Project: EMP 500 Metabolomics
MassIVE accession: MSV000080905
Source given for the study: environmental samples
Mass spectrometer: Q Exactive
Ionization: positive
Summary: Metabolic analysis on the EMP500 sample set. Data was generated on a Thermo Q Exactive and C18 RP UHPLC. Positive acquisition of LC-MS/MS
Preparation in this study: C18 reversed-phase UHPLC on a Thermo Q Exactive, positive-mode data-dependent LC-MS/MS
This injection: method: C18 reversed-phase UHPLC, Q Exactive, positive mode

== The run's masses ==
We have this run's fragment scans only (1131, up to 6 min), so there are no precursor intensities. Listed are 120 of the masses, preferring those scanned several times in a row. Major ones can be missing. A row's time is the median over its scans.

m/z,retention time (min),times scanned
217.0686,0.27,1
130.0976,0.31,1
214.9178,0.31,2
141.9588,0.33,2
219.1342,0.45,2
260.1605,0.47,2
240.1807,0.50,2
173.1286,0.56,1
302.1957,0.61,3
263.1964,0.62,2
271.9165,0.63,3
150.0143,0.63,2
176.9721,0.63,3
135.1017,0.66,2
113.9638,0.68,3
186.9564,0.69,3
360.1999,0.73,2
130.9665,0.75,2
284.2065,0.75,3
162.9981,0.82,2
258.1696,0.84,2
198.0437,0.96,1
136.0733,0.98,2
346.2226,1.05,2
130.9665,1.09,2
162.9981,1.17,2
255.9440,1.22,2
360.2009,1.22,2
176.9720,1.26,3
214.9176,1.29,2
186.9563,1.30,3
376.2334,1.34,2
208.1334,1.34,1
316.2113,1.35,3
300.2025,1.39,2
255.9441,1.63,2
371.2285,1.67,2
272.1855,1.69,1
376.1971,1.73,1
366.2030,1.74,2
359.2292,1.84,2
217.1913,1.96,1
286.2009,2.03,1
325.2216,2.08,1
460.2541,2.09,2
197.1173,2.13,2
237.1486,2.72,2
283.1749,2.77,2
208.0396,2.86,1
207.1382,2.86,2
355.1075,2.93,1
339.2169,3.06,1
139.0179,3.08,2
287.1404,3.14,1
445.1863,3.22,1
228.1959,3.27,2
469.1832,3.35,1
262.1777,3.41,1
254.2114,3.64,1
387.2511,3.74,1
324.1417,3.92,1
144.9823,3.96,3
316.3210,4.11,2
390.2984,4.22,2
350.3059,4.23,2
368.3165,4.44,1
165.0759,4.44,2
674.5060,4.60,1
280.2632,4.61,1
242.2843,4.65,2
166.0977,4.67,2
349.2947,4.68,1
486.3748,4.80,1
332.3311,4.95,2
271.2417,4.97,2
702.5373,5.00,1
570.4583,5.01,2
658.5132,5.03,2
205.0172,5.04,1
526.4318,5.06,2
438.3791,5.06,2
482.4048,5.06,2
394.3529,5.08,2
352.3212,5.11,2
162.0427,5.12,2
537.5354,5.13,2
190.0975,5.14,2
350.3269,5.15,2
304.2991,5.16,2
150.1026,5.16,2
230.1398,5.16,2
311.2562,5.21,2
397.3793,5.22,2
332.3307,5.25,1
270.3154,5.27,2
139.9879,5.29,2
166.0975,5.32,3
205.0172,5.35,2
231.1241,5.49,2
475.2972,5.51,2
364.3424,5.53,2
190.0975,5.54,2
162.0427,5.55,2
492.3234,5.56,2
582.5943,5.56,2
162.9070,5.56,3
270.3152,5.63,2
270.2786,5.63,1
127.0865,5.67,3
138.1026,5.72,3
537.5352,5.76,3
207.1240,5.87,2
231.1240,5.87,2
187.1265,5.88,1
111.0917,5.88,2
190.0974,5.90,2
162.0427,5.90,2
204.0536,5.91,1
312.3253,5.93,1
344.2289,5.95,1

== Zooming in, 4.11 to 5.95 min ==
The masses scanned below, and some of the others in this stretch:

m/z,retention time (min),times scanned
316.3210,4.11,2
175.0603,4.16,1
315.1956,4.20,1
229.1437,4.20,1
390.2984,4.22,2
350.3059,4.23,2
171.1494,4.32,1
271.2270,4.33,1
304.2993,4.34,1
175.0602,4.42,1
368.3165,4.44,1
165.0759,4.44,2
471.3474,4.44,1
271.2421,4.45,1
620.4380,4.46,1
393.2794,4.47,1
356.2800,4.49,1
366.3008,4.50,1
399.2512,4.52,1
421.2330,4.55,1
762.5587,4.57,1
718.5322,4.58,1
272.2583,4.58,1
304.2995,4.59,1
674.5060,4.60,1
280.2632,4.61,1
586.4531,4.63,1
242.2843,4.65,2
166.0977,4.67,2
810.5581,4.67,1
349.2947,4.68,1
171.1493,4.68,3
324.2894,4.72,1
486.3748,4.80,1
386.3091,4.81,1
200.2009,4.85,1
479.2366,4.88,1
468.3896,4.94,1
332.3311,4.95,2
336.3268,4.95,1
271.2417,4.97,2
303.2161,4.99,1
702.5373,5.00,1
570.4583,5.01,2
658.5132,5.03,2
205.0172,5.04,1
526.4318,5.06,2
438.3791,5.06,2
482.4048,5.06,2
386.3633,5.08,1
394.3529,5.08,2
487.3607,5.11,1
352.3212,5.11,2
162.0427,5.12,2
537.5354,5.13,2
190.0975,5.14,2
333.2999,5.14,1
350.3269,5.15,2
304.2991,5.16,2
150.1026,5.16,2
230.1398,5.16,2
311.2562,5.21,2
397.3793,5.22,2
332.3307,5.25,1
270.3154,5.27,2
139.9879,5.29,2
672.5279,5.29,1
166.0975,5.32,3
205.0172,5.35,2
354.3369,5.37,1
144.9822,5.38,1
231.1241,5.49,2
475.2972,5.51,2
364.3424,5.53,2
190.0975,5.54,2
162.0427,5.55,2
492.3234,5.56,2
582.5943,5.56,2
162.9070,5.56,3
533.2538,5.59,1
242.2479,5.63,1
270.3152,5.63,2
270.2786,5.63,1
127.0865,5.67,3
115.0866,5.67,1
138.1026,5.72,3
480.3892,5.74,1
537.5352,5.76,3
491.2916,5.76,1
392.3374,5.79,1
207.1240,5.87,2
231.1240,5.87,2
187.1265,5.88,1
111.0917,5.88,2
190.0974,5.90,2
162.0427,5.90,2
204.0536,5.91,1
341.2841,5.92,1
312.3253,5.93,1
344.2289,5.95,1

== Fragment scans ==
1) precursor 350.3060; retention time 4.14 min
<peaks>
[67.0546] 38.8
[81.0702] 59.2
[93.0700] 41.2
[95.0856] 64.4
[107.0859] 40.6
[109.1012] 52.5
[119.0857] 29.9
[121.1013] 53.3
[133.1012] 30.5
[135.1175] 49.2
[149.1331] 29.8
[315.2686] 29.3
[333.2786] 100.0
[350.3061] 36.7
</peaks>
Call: Ion formula C22H40NO2+; adduct and structure open.
Assigned peaks: 67.0546 C5H7+ | 81.0702 C6H9+ | 93.0700 C7H9+ | 95.0856 C7H11+ | 107.0859 C8H11+ | 109.1012 C8H13+ | 119.0857 C9H11+ | 121.1013 C9H13+ | 133.1012 C10H13+ | 135.1175 C10H15+ | 149.1331 C11H17+ | 315.2686 C22H35O+ | 333.2786 C22H37O2+ | 350.3061 C22H40NO2+ precursor

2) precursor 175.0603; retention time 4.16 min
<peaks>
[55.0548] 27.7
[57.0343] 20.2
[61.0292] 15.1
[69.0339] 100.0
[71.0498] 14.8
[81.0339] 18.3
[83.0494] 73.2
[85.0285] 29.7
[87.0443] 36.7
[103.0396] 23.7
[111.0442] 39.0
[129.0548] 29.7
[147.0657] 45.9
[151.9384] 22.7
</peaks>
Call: Ion formula C7H11O5+; adduct and structure open.
Assigned peaks: 55.0548 C4H7+ | 57.0343 C3H5O+ | 61.0292 C2H5O2+ | 69.0339 C4H5O+ | 71.0498 C4H7O+ | 81.0339 C5H5O+ | 83.0494 C5H7O+ | 85.0285 C4H5O2+ | 87.0443 C4H7O2+ | 103.0396 C4H7O3+ | 111.0442 C6H7O2+ | 129.0548 C6H9O3+ | 147.0657 C6H11O4+

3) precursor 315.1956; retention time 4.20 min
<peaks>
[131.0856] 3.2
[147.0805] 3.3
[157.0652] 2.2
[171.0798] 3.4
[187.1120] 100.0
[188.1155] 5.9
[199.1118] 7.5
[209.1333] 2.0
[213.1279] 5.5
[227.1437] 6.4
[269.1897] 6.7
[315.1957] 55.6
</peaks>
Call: Level 2: 1,4a-dimethyl-9-oxo-7-propan-2-yl-3,4,10,10a-tetrahydro-2H-phenanthrene-1-carboxylic acid | C20H26O3 | [M+H]+ | CC(C)c1ccc2c(c1)C(=O)CC1C(C)(C(=O)O)CCCC21C. Class: Lipids and lipid-like molecules > Prenol lipids.
Assigned peaks: 131.0856 C10H11+ | 147.0805 C10H11O+ | 171.0798 C12H11O+ | 187.1120 C13H15O+ | 199.1118 C14H15O+ | 209.1333 C16H17+ | 213.1279 C15H17O+ | 227.1437 C16H19O+ | 269.1897 C19H25O+ | 315.1957 C20H27O3+ precursor

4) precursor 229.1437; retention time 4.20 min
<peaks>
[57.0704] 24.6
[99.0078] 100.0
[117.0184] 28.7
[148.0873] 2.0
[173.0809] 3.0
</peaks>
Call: Likely formula C12H20O4 ([M+H]+, ion C12H21O4+). Likely class: Fatty Acyls.
Assigned peaks: 57.0704 C4H9+ | 99.0078 C4H3O3+ | 117.0184 C4H5O4+

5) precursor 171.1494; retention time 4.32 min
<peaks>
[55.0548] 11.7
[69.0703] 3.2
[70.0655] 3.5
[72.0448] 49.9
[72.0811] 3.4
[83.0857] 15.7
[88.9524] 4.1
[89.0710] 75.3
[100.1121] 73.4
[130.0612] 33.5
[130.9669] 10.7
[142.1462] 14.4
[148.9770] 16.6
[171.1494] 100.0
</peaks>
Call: Likely formula C9H18N2O ([M+H]+, ion C9H19N2O+).
Assigned peaks: 55.0548 C4H7+ | 69.0703 C5H9+ | 70.0655 C4H8N+ | 72.0448 C3H6NO+ | 72.0811 C4H10N+ | 83.0857 C6H11+ | 89.0710 C3H9N2O+ | 100.1121 C6H14N+ | 171.1494 C9H19N2O+ precursor

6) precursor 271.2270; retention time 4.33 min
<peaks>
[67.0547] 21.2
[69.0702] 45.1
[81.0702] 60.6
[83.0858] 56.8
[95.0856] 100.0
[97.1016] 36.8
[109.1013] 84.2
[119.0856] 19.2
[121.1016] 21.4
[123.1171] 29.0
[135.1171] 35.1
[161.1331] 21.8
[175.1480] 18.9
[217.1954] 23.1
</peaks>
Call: Likely formula C16H30O3 ([M+H]+, ion C16H31O3+). Likely class: Fatty Acyls.
Assigned peaks: 67.0547 C5H7+ | 69.0702 C5H9+ | 81.0702 C6H9+ | 83.0858 C6H11+ | 95.0856 C7H11+ | 97.1016 C7H13+ | 109.1013 C8H13+ | 119.0856 C9H11+ | 121.1016 C9H13+ | 123.1171 C9H15+ | 135.1171 C10H15+ | 175.1480 C13H19+ | 217.1954 C16H25+

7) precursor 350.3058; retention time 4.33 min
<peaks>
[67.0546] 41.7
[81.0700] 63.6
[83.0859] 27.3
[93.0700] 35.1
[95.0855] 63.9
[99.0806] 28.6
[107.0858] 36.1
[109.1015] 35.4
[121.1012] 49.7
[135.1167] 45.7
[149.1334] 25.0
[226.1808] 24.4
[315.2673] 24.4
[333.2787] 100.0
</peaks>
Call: Ion formula C22H40NO2+; adduct and structure open.
Assigned peaks: 67.0546 C5H7+ | 81.0700 C6H9+ | 83.0859 C6H11+ | 93.0700 C7H9+ | 95.0855 C7H11+ | 99.0806 C6H11O+ | 107.0858 C8H11+ | 109.1015 C8H13+ | 121.1012 C9H13+ | 135.1167 C10H15+ | 149.1334 C11H17+ | 226.1808 C13H24NO2+ | 315.2673 C22H35O+ | 333.2787 C22H37O2+

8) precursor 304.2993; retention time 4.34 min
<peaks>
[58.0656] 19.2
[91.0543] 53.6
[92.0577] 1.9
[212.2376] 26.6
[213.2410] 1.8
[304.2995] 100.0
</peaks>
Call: [M]+ of C21H38N: Benzododecinium, CCCCCCCCCCCC[N+](C)(C)Cc1ccccc1, or an isomer much like it. Likely class: Benzene and substituted derivatives.
Assigned peaks: 58.0656 C3H8N+ | 91.0543 C7H7+ | 212.2376 C14H30N+ | 304.2995 C21H38N+ precursor

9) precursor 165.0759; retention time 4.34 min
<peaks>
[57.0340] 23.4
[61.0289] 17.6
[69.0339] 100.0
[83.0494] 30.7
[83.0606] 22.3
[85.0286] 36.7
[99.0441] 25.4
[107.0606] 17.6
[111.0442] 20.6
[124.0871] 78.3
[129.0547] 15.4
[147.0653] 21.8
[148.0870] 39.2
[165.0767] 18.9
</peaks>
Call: Likely formula C6H12O5 ([M+H]+, ion C6H13O5+). Likely class: Organooxygen compounds.
Assigned peaks: 57.0340 C3H5O+ | 61.0289 C2H5O2+ | 69.0339 C4H5O+ | 83.0494 C5H7O+ | 85.0286 C4H5O2+ | 99.0441 C5H7O2+ | 111.0442 C6H7O2+ | 129.0547 C6H9O3+ | 147.0653 C6H11O4+ | 165.0767 C6H13O5+ precursor
Ranked candidates: 1,5-anhydro-glucitol, OCC1OCC(O)C(O)C1O as [M+H]+: 0.06 | 2-[(1R)-1,2-dihydroxyethyl]oxolane-3,4-diol, OCC(O)C1OCC(O)C1O as [M+H]+: 0.05 | Mannitol, OCC(O)C(O)C(O)C(O)CO as [M+H-H2O]+: 0.04 | Arabino-2-deoxyhexose, OCC1OC(O)CC(O)C1O as [M+H]+: 0.04 | other: 0.81

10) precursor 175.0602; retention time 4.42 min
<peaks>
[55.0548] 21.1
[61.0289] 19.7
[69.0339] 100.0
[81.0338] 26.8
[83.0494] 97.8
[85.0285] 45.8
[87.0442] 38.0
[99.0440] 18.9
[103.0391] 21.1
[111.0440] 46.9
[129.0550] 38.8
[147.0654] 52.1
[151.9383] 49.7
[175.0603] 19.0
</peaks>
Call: Ion formula C7H11O5+; adduct and structure open.
Assigned peaks: 55.0548 C4H7+ | 61.0289 C2H5O2+ | 69.0339 C4H5O+ | 81.0338 C5H5O+ | 83.0494 C5H7O+ | 85.0285 C4H5O2+ | 87.0442 C4H7O2+ | 99.0440 C5H7O2+ | 103.0391 C4H7O3+ | 111.0440 C6H7O2+ | 129.0550 C6H9O3+ | 147.0654 C6H11O4+ | 175.0603 C7H11O5+ precursor

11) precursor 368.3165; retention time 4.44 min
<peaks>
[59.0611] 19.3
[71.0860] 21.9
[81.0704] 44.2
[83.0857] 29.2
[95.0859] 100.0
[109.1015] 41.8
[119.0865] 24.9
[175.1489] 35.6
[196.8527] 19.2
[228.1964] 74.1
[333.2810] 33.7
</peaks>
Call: Ion formula C22H42NO3+; adduct and structure open.
Assigned peaks: 71.0860 C5H11+ | 81.0704 C6H9+ | 83.0857 C6H11+ | 95.0859 C7H11+ | 109.1015 C8H13+ | 119.0865 C9H11+ | 175.1489 C13H19+ | 228.1964 C13H26NO2+

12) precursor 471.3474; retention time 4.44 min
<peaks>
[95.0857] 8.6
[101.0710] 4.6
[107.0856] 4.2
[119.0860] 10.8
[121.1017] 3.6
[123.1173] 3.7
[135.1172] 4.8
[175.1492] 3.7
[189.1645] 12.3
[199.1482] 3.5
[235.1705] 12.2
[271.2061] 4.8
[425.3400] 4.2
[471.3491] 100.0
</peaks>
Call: Likely formula C30H46O4 ([M+H]+, ion C30H47O4+).
Assigned peaks: 95.0857 C7H11+ | 107.0856 C8H11+ | 119.0860 C9H11+ | 121.1017 C9H13+ | 123.1173 C9H15+ | 135.1172 C10H15+ | 175.1492 C13H19+ | 189.1645 C14H21+ | 199.1482 C15H19+ | 235.1705 C15H23O2+ | 271.2061 C19H27O+ | 471.3491 C30H47O4+ precursor
Ranked candidates for C30H46O4 [M+H]+: enoxolone, CC1(C(=O)O)CCC2(C)CCC3(C)C(=CC(=O)C4C5(C)CCC(O)C(C)(C)C5CCC43C)C2C1: 0.45 | 11-Keto-beta-boswellic acid, CC1CCC2(C)CCC3(C)C(=CC(=O)C4C5(C)CCC(O)C(C)(C(=O)O)C5CCC43C)C2C1C: 0.07 | Obtusilin, CC1CCC2(C(=O)O)CCC3(C)C(=CC(=O)C4C5(C)CCC(O)C(C)(C)C5CCC43C)C2C1C: 0.06 | COC(=O)C1CCC2(C)CCC3(C)C(=CC(=O)C4C5(C)CCC(O)C(C)(C)C5CCC43C)C2C1: 0.04 | CC1(C=O)CCC2(C(=O)O)CCC3(C)C(=CCC4C5(C)CCC(O)C(C)(C)C5CCC43C)C2C1: 0.03 | other: 0.35

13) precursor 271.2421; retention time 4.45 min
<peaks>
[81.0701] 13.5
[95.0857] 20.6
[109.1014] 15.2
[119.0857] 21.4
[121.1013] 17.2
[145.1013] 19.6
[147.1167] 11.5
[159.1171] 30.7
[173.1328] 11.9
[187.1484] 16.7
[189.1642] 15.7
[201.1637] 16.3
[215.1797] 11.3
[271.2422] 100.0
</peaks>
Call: Ion formula C20H31+; adduct and structure open.
Assigned peaks: 81.0701 C6H9+ | 95.0857 C7H11+ | 109.1014 C8H13+ | 119.0857 C9H11+ | 121.1013 C9H13+ | 145.1013 C11H13+ | 147.1167 C11H15+ | 159.1171 C12H15+ | 173.1328 C13H17+ | 187.1484 C14H19+ | 189.1642 C14H21+ | 201.1637 C15H21+ | 215.1797 C16H23+ | 271.2422 C20H31+ precursor

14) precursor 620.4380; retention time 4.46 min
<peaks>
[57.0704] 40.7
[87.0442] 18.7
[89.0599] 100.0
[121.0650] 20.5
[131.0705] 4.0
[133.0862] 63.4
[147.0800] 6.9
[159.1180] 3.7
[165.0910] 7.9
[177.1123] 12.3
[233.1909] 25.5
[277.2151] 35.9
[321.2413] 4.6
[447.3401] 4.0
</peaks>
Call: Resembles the [M+NH4]+ spectrum of Nonoxynol-9 (CCCCCCCCCc1ccc(OCCOCCOCCOCCOCCOCCOCCOCCOCCO)cc1, m/z 634.4525); the precursor differs by -CH2. Formula C32H58O10, [M+NH4]+. Reads as one CH2 fewer (demethylated form or lower homolog). Treat the relationship as a lead only.
Assigned peaks: 57.0704 C4H9+ | 87.0442 C4H7O2+ | 89.0599 C4H9O2+ | 121.0650 C8H9O+ | 131.0705 C6H11O3+ | 133.0862 C6H13O3+ | 147.0800 C10H11O+ | 165.0910 C10H13O2+ | 177.1123 C8H17O4+ | 233.1909 C16H25O+

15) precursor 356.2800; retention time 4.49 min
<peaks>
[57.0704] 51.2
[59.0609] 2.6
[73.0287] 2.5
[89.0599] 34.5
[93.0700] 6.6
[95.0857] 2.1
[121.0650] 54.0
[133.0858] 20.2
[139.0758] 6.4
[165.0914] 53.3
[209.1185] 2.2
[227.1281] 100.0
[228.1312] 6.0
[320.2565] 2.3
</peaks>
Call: Ion formula C20H38NO4+; adduct and structure open. Likely class: Benzene and substituted derivatives.
Assigned peaks: 57.0704 C4H9+ | 93.0700 C7H9+ | 121.0650 C8H9O+ | 139.0758 C8H11O2+ | 165.0914 C10H13O2+ | 227.1281 C12H19O4+

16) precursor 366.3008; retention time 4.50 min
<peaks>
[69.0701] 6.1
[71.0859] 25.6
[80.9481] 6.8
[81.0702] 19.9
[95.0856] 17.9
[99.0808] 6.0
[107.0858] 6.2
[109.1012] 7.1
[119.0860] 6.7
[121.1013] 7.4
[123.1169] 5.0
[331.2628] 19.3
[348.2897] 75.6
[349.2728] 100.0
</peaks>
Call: Ion formula C22H40NO3+; adduct and structure open.
Assigned peaks: 69.0701 C5H9+ | 71.0859 C5H11+ | 81.0702 C6H9+ | 95.0856 C7H11+ | 99.0808 C6H11O+ | 107.0858 C8H11+ | 109.1012 C8H13+ | 119.0860 C9H11+ | 121.1013 C9H13+ | 123.1169 C9H15+ | 331.2628 C22H35O2+ | 348.2897 C22H38NO2+ | 349.2728 C22H37O3+

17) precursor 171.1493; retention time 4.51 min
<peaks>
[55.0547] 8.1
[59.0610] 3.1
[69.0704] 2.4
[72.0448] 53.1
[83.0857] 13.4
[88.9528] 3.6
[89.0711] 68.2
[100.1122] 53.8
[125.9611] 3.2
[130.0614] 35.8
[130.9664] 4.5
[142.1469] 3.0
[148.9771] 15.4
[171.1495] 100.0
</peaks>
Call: Likely formula C9H18N2O ([M+H]+, ion C9H19N2O+).
Assigned peaks: 55.0547 C4H7+ | 59.0610 C2H7N2+ | 72.0448 C3H6NO+ | 83.0857 C6H11+ | 89.0711 C3H9N2O+ | 100.1122 C6H14N+ | 171.1495 C9H19N2O+ precursor

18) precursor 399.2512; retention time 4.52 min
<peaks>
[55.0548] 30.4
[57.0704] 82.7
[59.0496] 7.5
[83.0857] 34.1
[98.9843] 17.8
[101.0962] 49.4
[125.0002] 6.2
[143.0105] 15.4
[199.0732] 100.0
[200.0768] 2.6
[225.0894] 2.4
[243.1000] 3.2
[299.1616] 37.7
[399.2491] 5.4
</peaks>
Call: [M+H]+ of C18H39O7P: Tri(butoxyethyl)phosphate, CCCCOCCOP(=O)(OCCOCCCC)OCCOCCCC. Likely class: Organic phosphoric acids and derivatives.
Assigned peaks: 55.0548 C4H7+ | 57.0704 C4H9+ (*CCCC) | 59.0496 C3H7O+ | 83.0857 C6H11+ | 98.9843 H4O4P+ | 101.0962 C6H13O+ (*CCOCCCC) | 125.0002 C2H6O4P+ | 143.0105 C2H8O5P+ | 199.0732 C6H16O5P+ | 299.1616 C12H28O6P+ (*OP(=O)(OCCOCCCC)OCCOCCCC) | 399.2491 C18H40O7P+ precursor
Ranked candidates for C18H39O7P [M+H]+: Tri(butoxyethyl)phosphate, CCCCOCCOP(=O)(OCCOCCCC)OCCOCCCC: 0.97 | other: 0.03

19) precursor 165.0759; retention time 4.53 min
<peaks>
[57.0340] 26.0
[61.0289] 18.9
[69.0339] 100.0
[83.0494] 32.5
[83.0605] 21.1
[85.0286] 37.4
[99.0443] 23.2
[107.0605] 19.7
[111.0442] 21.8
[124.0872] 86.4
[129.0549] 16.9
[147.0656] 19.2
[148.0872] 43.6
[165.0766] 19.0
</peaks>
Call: Likely formula C6H12O5 ([M+H]+, ion C6H13O5+). Likely class: Organooxygen compounds.
Assigned peaks: 57.0340 C3H5O+ | 61.0289 C2H5O2+ | 69.0339 C4H5O+ | 83.0494 C5H7O+ | 85.0286 C4H5O2+ | 99.0443 C5H7O2+ | 111.0442 C6H7O2+ | 129.0549 C6H9O3+ | 147.0656 C6H11O4+ | 165.0766 C6H13O5+ precursor
Ranked candidates: 1,5-anhydro-glucitol, OCC1OCC(O)C(O)C1O as [M+H]+: 0.06 | 2-[(1R)-1,2-dihydroxyethyl]oxolane-3,4-diol, OCC(O)C1OCC(O)C1O as [M+H]+: 0.05 | Mannitol, OCC(O)C(O)C(O)C(O)CO as [M+H-H2O]+: 0.04 | Arabino-2-deoxyhexose, OCC1OC(O)CC(O)C1O as [M+H]+: 0.04 | other: 0.81

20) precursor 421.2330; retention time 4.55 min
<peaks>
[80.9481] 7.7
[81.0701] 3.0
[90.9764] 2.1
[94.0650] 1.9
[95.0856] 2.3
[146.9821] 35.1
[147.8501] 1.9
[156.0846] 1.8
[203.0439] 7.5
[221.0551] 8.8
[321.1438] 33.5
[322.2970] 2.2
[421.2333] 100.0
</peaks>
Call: Appears at about the same time as scan 18, and the two masses fit one molecule, C18H39O7P, as [M+H]+ there and [M+Na]+ here. So this ion is probably C18H39NaO7P+.
Assigned peaks: 81.0701 C6H9+ | 95.0856 C7H11+ | 146.9821 C2H5NaO4P+ | 203.0439 C6H13NaO4P+ | 221.0551 C6H15NaO5P+ | 321.1438 C12H27NaO6P+ | 421.2333 C18H39NaO7P+ precursor
Ranked candidates for C18H39O7P [M+Na]+: Tri(butoxyethyl)phosphate, CCCCOCCOP(=O)(OCCOCCCC)OCCOCCCC: 0.17 | other: 0.83

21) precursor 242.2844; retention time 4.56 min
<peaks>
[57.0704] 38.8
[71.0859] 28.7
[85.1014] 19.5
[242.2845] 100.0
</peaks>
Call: Ion formula C16H36N+; adduct and structure open. Likely class: Organonitrogen compounds.
Assigned peaks: 57.0704 C4H9+ | 71.0859 C5H11+ | 85.1014 C6H13+ | 242.2845 C16H36N+ precursor

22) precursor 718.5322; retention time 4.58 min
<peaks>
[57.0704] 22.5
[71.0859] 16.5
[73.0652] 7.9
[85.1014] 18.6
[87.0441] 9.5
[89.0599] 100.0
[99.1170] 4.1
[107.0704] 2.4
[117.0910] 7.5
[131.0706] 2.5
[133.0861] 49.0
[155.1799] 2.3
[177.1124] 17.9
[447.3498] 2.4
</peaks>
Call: Likely formula C35H72O13 ([M+NH4]+, ion C35H76NO13+). Likely class: Organooxygen compounds.
Assigned peaks: 57.0704 C4H9+ | 71.0859 C5H11+ | 73.0652 C4H9O+ | 85.1014 C6H13+ | 87.0441 C4H7O2+ | 89.0599 C4H9O2+ | 99.1170 C7H15+ | 117.0910 C6H13O2+ | 133.0861 C6H13O3+ | 177.1124 C8H17O4+
Ranked candidates for C35H72O13 [M+NH4]+: CCCCCCCCCCCOCCOCCOCCOCCOCCOCCOCCOCCOCCOCCOCCOCCO: 0.48 | other: 0.52

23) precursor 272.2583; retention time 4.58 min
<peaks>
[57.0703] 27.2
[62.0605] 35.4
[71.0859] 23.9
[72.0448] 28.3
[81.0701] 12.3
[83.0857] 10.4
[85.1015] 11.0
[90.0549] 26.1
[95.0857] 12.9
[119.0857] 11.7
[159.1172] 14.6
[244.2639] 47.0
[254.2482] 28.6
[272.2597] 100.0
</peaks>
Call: [M+H]+ of NAE 14:0, C16H33NO2 (rule-based lipid annotation).
Assigned peaks: 57.0703 C4H9+ | 62.0605 C2H8NO+ | 71.0859 C5H11+ | 72.0448 C3H6NO+ | 81.0701 C6H9+ | 83.0857 C6H11+ | 85.1015 C6H13+ | 90.0549 C3H8NO2+ | 95.0857 C7H11+ | 119.0857 C9H11+ | 244.2639 C15H34NO+ | 254.2482 C16H32NO+ | 272.2597 C16H34NO2+ precursor

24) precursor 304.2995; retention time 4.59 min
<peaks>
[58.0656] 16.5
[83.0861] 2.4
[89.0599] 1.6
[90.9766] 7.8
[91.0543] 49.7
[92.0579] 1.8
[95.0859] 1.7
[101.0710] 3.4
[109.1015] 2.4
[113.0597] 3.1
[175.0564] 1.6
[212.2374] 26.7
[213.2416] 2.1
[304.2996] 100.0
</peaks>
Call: [M]+ of C21H38N: Benzododecinium, CCCCCCCCCCCC[N+](C)(C)Cc1ccccc1, or an isomer much like it. Likely class: Benzene and substituted derivatives.
Assigned peaks: 58.0656 C3H8N+ | 83.0861 C6H11+ | 91.0543 C7H7+ | 109.1015 C8H13+ | 212.2374 C14H30N+ | 304.2996 C21H38N+ precursor

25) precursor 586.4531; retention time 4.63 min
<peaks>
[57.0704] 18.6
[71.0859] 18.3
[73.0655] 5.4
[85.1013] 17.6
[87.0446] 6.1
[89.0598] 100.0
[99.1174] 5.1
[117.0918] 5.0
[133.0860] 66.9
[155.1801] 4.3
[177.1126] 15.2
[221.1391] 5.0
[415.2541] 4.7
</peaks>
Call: Likely formula C29H60O10 ([M+NH4]+, ion C29H64NO10+). Likely class: Organooxygen compounds.
Assigned peaks: 57.0704 C4H9+ | 71.0859 C5H11+ | 73.0655 C4H9O+ | 85.1013 C6H13+ | 87.0446 C4H7O2+ | 89.0598 C4H9O2+ | 99.1174 C7H15+ | 117.0918 C6H13O2+ | 133.0860 C6H13O3+ | 155.1801 C11H23+ | 177.1126 C8H17O4+ | 221.1391 C10H21O5+ | 415.2541 C18H39O10+
Ranked candidates for C29H60O10 [M+NH4]+: CCCCCCCCCCCOCCOCCOCCOCCOCCOCCOCCOCCOCCO: 0.60 | other: 0.40

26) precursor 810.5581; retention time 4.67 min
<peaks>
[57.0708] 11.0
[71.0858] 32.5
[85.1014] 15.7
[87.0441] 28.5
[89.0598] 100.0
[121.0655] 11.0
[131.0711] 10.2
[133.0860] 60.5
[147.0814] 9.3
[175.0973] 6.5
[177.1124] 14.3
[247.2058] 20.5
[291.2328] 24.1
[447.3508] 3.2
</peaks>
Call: Likely formula C41H76O14 ([M+NH4]+, ion C41H80NO14+). Likely class: Phenol ethers.
Assigned peaks: 57.0708 C4H9+ | 71.0858 C5H11+ | 85.1014 C6H13+ | 87.0441 C4H7O2+ | 89.0598 C4H9O2+ | 121.0655 C8H9O+ | 131.0711 C6H11O3+ | 133.0860 C6H13O3+ | 147.0814 C10H11O+ | 175.0973 C8H15O4+ | 177.1124 C8H17O4+ | 247.2058 C17H27O+ | 291.2328 C19H31O2+
Ranked candidates for C41H76O14 [M+NH4]+: CCCCCCCCCc1ccc(OCCOCCOCCOCCOCCOCCOCCOCCOCCOCCOCCOCCOCCO)cc1: 0.46 | CCCCCCC(C)(C)c1ccc(OCCOCCOCCOCCOCCOCCOCCOCCOCCOCCOCCOCCOCCO)cc1: 0.07 | CCC(C)CCC(CC)c1ccc(OCCOCCOCCOCCOCCOCCOCCOCCOCCOCCOCCOCCOCCO)cc1: 0.05 | CCCCCC(C)(CC)c1ccc(OCCOCCOCCOCCOCCOCCOCCOCCOCCOCCOCCOCCOCCO)cc1: 0.04 | other: 0.38

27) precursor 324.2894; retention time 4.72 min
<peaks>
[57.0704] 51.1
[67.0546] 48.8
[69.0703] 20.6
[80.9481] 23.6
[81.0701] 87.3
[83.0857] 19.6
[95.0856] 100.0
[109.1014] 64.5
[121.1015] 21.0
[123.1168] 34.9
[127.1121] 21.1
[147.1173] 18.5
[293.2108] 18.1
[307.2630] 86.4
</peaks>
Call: Ion formula C20H38NO2+; adduct and structure open.
Assigned peaks: 57.0704 C4H9+ | 67.0546 C5H7+ | 69.0703 C5H9+ | 81.0701 C6H9+ | 83.0857 C6H11+ | 95.0856 C7H11+ | 109.1014 C8H13+ | 121.1015 C9H13+ | 123.1168 C9H15+ | 127.1121 C8H15O+ | 147.1173 C11H15+ | 307.2630 C20H35O2+

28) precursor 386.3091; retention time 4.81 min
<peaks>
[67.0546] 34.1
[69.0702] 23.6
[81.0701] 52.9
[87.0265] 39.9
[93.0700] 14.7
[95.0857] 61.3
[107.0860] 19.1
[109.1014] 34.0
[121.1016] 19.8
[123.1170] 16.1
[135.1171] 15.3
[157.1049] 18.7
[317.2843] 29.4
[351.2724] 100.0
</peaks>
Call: Ion C22H44NO2S+; neutral C22H43NO2S, RDBE 2; structure open.
Assigned peaks: 67.0546 C5H7+ | 69.0702 C5H9+ | 81.0701 C6H9+ | 87.0265 C4H7S+ | 93.0700 C7H9+ | 95.0857 C7H11+ | 107.0860 C8H11+ | 109.1014 C8H13+ | 121.1016 C9H13+ | 123.1170 C9H15+ | 135.1171 C10H15+ | 157.1049 C9H17S+ | 317.2843 C22H37O+ | 351.2724 C22H39OS+

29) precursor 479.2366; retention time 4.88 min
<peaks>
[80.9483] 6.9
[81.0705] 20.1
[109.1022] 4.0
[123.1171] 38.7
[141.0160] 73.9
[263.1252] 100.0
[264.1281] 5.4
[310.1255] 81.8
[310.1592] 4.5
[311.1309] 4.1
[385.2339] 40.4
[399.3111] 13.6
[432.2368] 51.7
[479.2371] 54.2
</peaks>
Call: Likely formula C22H36N2O8 ([M+Na]+, ion C22H36N2NaO8+). Likely class: Prenol lipids.
Assigned peaks: 81.0705 C6H9+ | 123.1171 C9H15+ | 141.0160 C4H6NaO4+ | 310.1255 C13H21NNaO6+ | 385.2339 C19H33N2O6+ | 479.2371 C22H36N2NaO8+ precursor

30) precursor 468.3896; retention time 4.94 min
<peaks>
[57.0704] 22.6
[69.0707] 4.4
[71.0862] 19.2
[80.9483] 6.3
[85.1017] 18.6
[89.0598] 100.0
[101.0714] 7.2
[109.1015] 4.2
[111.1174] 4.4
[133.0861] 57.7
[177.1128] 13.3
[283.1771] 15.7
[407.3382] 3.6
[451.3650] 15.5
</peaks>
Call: Likely formula C24H50O7 ([M+NH4]+, ion C24H54NO7+). Likely class: Organooxygen compounds.
Assigned peaks: 57.0704 C4H9+ | 69.0707 C5H9+ | 71.0862 C5H11+ | 85.1017 C6H13+ | 109.1015 C8H13+ | 111.1174 C8H15+ | 451.3650 C24H51O7+
Ranked candidates for C24H50O7 [M+NH4]+: Hexaethylene glycol monododecyl ether, CCCCCCCCCCCCOCCOCCOCCOCCOCCOCCO: 0.56 | other: 0.44

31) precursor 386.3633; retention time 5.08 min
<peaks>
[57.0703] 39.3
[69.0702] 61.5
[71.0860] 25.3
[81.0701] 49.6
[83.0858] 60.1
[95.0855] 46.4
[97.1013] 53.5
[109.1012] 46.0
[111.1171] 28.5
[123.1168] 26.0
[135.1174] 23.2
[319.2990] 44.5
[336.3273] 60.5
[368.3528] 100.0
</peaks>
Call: Ion formula C23H48NO3+; adduct and structure open. Likely class: Fatty Acyls.
Assigned peaks: 57.0703 C4H9+ | 69.0702 C5H9+ | 71.0860 C5H11+ | 81.0701 C6H9+ | 83.0858 C6H11+ | 95.0855 C7H11+ | 97.1013 C7H13+ | 109.1012 C8H13+ | 111.1171 C8H15+ | 123.1168 C9H15+ | 135.1174 C10H15+ | 319.2990 C22H39O+ | 336.3273 C22H42NO+ | 368.3528 C23H46NO2+

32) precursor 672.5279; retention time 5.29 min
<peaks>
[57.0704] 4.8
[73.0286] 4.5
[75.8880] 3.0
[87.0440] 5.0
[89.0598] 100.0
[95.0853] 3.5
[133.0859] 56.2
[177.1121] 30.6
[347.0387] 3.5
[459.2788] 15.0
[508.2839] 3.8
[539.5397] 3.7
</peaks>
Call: Likely formula C34H70O11 ([M+NH4]+, ion C34H74NO11+). Likely class: Organooxygen compounds.
Assigned peaks: 57.0704 C4H9+ | 73.0286 C3H5O2+ | 87.0440 C4H7O2+ | 89.0598 C4H9O2+ | 133.0859 C6H13O3+ | 177.1121 C8H17O4+ | 459.2788 C20H43O11+
Ranked candidates for C34H70O11 [M+NH4]+: CCCCCCCCCCCCCCOCCOCCOCCOCCOCCOCCOCCOCCOCCOCCO: 0.28 | CCCCCCCCCCCCC(C)OCCOCCOCCOCCOCCOCCOCCOCCOCCOCCO (in silico): 0.05 | other: 0.67

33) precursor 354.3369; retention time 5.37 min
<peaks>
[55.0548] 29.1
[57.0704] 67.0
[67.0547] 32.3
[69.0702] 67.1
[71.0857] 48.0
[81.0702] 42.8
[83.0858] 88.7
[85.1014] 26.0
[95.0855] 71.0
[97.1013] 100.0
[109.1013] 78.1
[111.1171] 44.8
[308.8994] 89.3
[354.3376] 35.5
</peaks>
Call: Ion formula C22H44NO2+; adduct and structure open.
Assigned peaks: 55.0548 C4H7+ | 57.0704 C4H9+ | 67.0547 C5H7+ | 69.0702 C5H9+ | 71.0857 C5H11+ | 81.0702 C6H9+ | 83.0858 C6H11+ | 85.1014 C6H13+ | 95.0855 C7H11+ | 97.1013 C7H13+ | 109.1013 C8H13+ | 111.1171 C8H15+ | 354.3376 C22H44NO2+ precursor

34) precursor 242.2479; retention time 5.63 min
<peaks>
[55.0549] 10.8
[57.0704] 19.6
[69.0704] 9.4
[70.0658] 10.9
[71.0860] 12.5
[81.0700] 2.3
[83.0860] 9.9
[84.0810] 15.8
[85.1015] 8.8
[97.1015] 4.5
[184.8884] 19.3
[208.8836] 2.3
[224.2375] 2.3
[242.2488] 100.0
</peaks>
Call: Likely formula C15H31NO ([M+H]+, ion C15H32NO+).
Assigned peaks: 55.0549 C4H7+ | 57.0704 C4H9+ | 69.0704 C5H9+ | 70.0658 C4H8N+ | 71.0860 C5H11+ | 81.0700 C6H9+ | 83.0860 C6H11+ | 84.0810 C5H10N+ | 85.1015 C6H13+ | 97.1015 C7H13+ | 224.2375 C15H30N+ | 242.2488 C15H32NO+ precursor

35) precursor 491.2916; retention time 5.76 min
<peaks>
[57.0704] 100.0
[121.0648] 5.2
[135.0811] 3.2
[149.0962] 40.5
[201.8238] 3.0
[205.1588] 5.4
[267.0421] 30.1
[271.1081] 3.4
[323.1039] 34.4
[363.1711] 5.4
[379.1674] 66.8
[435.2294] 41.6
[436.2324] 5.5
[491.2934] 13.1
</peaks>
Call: Likely formula C28H43O5P ([M+H]+, ion C28H44O5P+).
Assigned peaks: 57.0704 C4H9+ | 121.0648 C8H9O+ | 149.0962 C10H13O+ | 205.1588 C14H21O+ | 267.0421 C12H12O5P+ | 323.1039 C16H20O5P+ | 363.1711 C20H28O4P+ | 379.1674 C20H28O5P+ | 435.2294 C24H36O5P+ | 491.2934 C28H44O5P+ precursor

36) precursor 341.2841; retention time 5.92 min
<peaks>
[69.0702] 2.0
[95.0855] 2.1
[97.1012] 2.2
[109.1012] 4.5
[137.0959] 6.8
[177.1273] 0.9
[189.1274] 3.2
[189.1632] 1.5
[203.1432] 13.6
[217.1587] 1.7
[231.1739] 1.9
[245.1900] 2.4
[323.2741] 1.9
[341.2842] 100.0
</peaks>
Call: Best ion formula, uncertain: C24H37O+.
Assigned peaks: 69.0702 C5H9+ | 95.0855 C7H11+ | 97.1012 C7H13+ | 109.1012 C8H13+ | 137.0959 C9H13O+ | 177.1273 C12H17O+ | 189.1274 C13H17O+ | 189.1632 C14H21+ | 203.1432 C14H19O+ | 217.1587 C15H21O+ | 231.1739 C16H23O+ | 245.1900 C17H25O+ | 323.2741 C24H35+ | 341.2842 C24H37O+ precursor
Ranked candidates for C24H36O [M+H]+: CC(=O)C1=CCC2(C)C3CCC4C(C)(C)CCCC4(C)C3=CCC12C (in silico): 0.06 | CC1=CC2C3C(C)(C)C3(C)C(C)C(C)C2(C)C2C=C(C)C(=O)C2(C)C1: 0.05 | CC1(C)CCCC2(C)C3CCC4(C)C5COCC5=CCC4C3=CCC12 (in silico): 0.03 | other: 0.86

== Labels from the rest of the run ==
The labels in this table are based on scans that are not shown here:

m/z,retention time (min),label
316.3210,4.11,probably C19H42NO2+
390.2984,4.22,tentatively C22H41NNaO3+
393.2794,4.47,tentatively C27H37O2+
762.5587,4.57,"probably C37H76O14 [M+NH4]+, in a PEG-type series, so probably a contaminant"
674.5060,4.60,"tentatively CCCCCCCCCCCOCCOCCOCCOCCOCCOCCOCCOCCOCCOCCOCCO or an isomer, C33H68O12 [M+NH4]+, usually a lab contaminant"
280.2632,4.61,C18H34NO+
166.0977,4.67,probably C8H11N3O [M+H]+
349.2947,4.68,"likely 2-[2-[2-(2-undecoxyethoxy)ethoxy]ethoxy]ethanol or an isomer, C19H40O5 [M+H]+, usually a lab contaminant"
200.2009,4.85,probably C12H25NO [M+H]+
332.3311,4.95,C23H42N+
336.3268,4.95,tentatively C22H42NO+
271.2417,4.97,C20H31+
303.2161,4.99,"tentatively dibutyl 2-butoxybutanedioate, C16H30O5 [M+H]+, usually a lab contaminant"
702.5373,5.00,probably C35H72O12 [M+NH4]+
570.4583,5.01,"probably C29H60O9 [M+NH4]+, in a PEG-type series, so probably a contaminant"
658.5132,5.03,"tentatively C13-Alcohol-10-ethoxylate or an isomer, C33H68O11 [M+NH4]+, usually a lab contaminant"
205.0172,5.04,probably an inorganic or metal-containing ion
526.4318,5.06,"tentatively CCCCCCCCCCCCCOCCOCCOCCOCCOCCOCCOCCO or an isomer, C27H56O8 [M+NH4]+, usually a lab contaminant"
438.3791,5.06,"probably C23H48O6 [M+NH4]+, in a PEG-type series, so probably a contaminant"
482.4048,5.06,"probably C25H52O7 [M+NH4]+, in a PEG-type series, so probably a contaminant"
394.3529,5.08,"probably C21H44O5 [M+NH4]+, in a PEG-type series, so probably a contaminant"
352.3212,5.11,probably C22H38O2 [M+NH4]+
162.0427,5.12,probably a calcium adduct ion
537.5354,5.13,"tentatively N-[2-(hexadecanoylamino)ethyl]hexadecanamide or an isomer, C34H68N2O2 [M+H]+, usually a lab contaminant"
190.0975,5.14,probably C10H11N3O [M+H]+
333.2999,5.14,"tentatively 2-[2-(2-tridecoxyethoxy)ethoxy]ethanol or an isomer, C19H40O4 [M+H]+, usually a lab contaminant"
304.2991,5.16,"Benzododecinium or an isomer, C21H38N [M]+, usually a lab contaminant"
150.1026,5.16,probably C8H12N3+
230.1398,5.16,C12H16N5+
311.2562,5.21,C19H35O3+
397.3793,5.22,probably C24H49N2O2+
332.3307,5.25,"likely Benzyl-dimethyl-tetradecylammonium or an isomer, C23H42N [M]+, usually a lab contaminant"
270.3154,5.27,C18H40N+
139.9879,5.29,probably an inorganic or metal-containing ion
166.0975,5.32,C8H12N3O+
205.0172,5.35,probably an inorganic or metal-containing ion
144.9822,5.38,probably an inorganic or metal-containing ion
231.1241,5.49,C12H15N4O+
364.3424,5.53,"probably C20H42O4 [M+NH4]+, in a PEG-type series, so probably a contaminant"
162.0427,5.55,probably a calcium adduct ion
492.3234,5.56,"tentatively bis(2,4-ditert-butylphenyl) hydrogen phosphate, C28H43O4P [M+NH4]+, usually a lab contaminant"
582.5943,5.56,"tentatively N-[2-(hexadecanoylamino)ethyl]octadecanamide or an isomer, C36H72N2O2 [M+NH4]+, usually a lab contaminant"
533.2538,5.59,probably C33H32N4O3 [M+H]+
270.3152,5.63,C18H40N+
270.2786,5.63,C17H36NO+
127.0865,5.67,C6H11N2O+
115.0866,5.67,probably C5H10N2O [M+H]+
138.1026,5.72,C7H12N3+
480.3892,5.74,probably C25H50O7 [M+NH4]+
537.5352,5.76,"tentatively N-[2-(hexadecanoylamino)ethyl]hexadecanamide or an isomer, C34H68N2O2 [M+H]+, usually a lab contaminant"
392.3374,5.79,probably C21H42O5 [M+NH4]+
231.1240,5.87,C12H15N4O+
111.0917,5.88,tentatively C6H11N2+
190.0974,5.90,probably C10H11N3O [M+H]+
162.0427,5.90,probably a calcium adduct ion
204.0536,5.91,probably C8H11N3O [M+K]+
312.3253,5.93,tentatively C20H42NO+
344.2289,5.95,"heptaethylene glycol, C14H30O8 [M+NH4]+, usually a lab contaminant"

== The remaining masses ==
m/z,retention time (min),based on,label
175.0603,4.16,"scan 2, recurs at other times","C7H11O5+ (perhaps background, or a peak's tail)"
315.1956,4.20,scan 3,"putatively 1,4a-dimethyl-9-oxo-7-propan-2-yl-3,4,10,10a-tetrahydro-2H-phenanthrene-1-carboxylic acid, C20H26O3 [M+H]+"
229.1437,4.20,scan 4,probably C12H20O4 [M+H]+
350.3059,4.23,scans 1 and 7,C22H40NO2+
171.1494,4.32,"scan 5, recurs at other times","probably C9H18N2O [M+H]+ (perhaps background, or a peak's tail)"
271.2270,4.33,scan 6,probably C16H30O3 [M+H]+
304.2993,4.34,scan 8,"Benzododecinium or an isomer, C21H38N [M]+, usually a lab contaminant"
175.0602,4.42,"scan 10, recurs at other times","C7H11O5+ (perhaps background, or a peak's tail)"
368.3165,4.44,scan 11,C22H42NO3+
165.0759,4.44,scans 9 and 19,probably C6H12O5 [M+H]+
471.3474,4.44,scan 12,probably C30H46O4 [M+H]+
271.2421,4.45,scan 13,C20H31+
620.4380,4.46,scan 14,probably C32H58O10 [M+NH4]+
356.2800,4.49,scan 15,C20H38NO4+
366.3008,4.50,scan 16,C22H40NO3+
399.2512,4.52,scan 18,"Tri(butoxyethyl)phosphate, C18H39O7P [M+H]+, usually a lab contaminant"
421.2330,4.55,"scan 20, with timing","probably [M+Na]+ of the molecule that gives 399.2512 (Tri(butoxyethyl)phosphate), usually a lab contaminant"
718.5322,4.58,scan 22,"probably C35H72O13 [M+NH4]+, in a PEG-type series, so probably a contaminant"
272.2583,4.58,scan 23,"NAE 14:0, C16H33NO2 [M+H]+"
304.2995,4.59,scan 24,"Benzododecinium or an isomer, C21H38N [M]+, usually a lab contaminant"
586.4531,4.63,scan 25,"probably C29H60O10 [M+NH4]+, in a PEG-type series, so probably a contaminant"
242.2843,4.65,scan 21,C16H36N+
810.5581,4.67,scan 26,"probably C41H76O14 [M+NH4]+, in a PEG-type series, so probably a contaminant"
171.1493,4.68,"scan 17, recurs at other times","probably C9H18N2O [M+H]+ (perhaps background, or a peak's tail)"
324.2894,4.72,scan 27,C20H38NO2+
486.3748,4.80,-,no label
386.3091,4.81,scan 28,C22H44NO2S+
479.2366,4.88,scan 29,probably C22H36N2O8 [M+Na]+
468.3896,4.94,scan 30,"probably C24H50O7 [M+NH4]+, in a PEG-type series, so probably a contaminant"
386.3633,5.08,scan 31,C23H48NO3+
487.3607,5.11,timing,"probably [M+Na]+ of the molecule that gives 482.4048 (C25H52O7), in a PEG-type series, so probably a contaminant"
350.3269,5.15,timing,"probably [M+NH4]+ of the molecule that gives 333.2999 (tentatively 2-[2-(2-tridecoxyethoxy)ethoxy]ethanol or an isomer), usually a lab contaminant"
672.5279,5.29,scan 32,"probably C34H70O11 [M+NH4]+, in a PEG-type series, so probably a contaminant"
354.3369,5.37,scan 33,C22H44NO2+
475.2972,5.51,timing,"probably [M+H]+ of the molecule that gives 492.3234 (C28H43O4P), usually a lab contaminant"
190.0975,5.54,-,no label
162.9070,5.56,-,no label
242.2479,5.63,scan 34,probably C15H31NO [M+H]+
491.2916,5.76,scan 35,probably C28H43O5P [M+H]+
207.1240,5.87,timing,probably [M+NH4]+ of the molecule that gives 190.0974 (C10H11N3O)
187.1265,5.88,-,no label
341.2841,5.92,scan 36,tentatively C24H37O+

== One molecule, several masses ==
- At 4.52 min, 2 masses probably come from one molecule, Tri(butoxyethyl)phosphate (C18H39O7P), usually a lab contaminant: 399.2512 [M+H]+ and 421.2330 [M+Na]+.
- At 5.06 min, 2 masses probably come from one molecule, C25H52O7, in a PEG-type series, so probably a contaminant: 482.4048 [M+NH4]+ and 487.3607 [M+Na]+.
- At 5.14 min, 2 masses probably come from one molecule, tentatively 2-[2-(2-tridecoxyethoxy)ethoxy]ethanol or an isomer (C19H40O4), usually a lab contaminant: 333.2999 [M+H]+ and 350.3269 [M+NH4]+.
- At 5.56 min, 2 masses probably come from one molecule, tentatively bis(2,4-ditert-butylphenyl) hydrogen phosphate (C28H43O4P), usually a lab contaminant: 492.3234 [M+NH4]+ and 475.2972 [M+H]+.
- At 5.90 min, 2 masses probably come from one molecule, C10H11N3O: 190.0974 [M+H]+ and 207.1240 [M+NH4]+.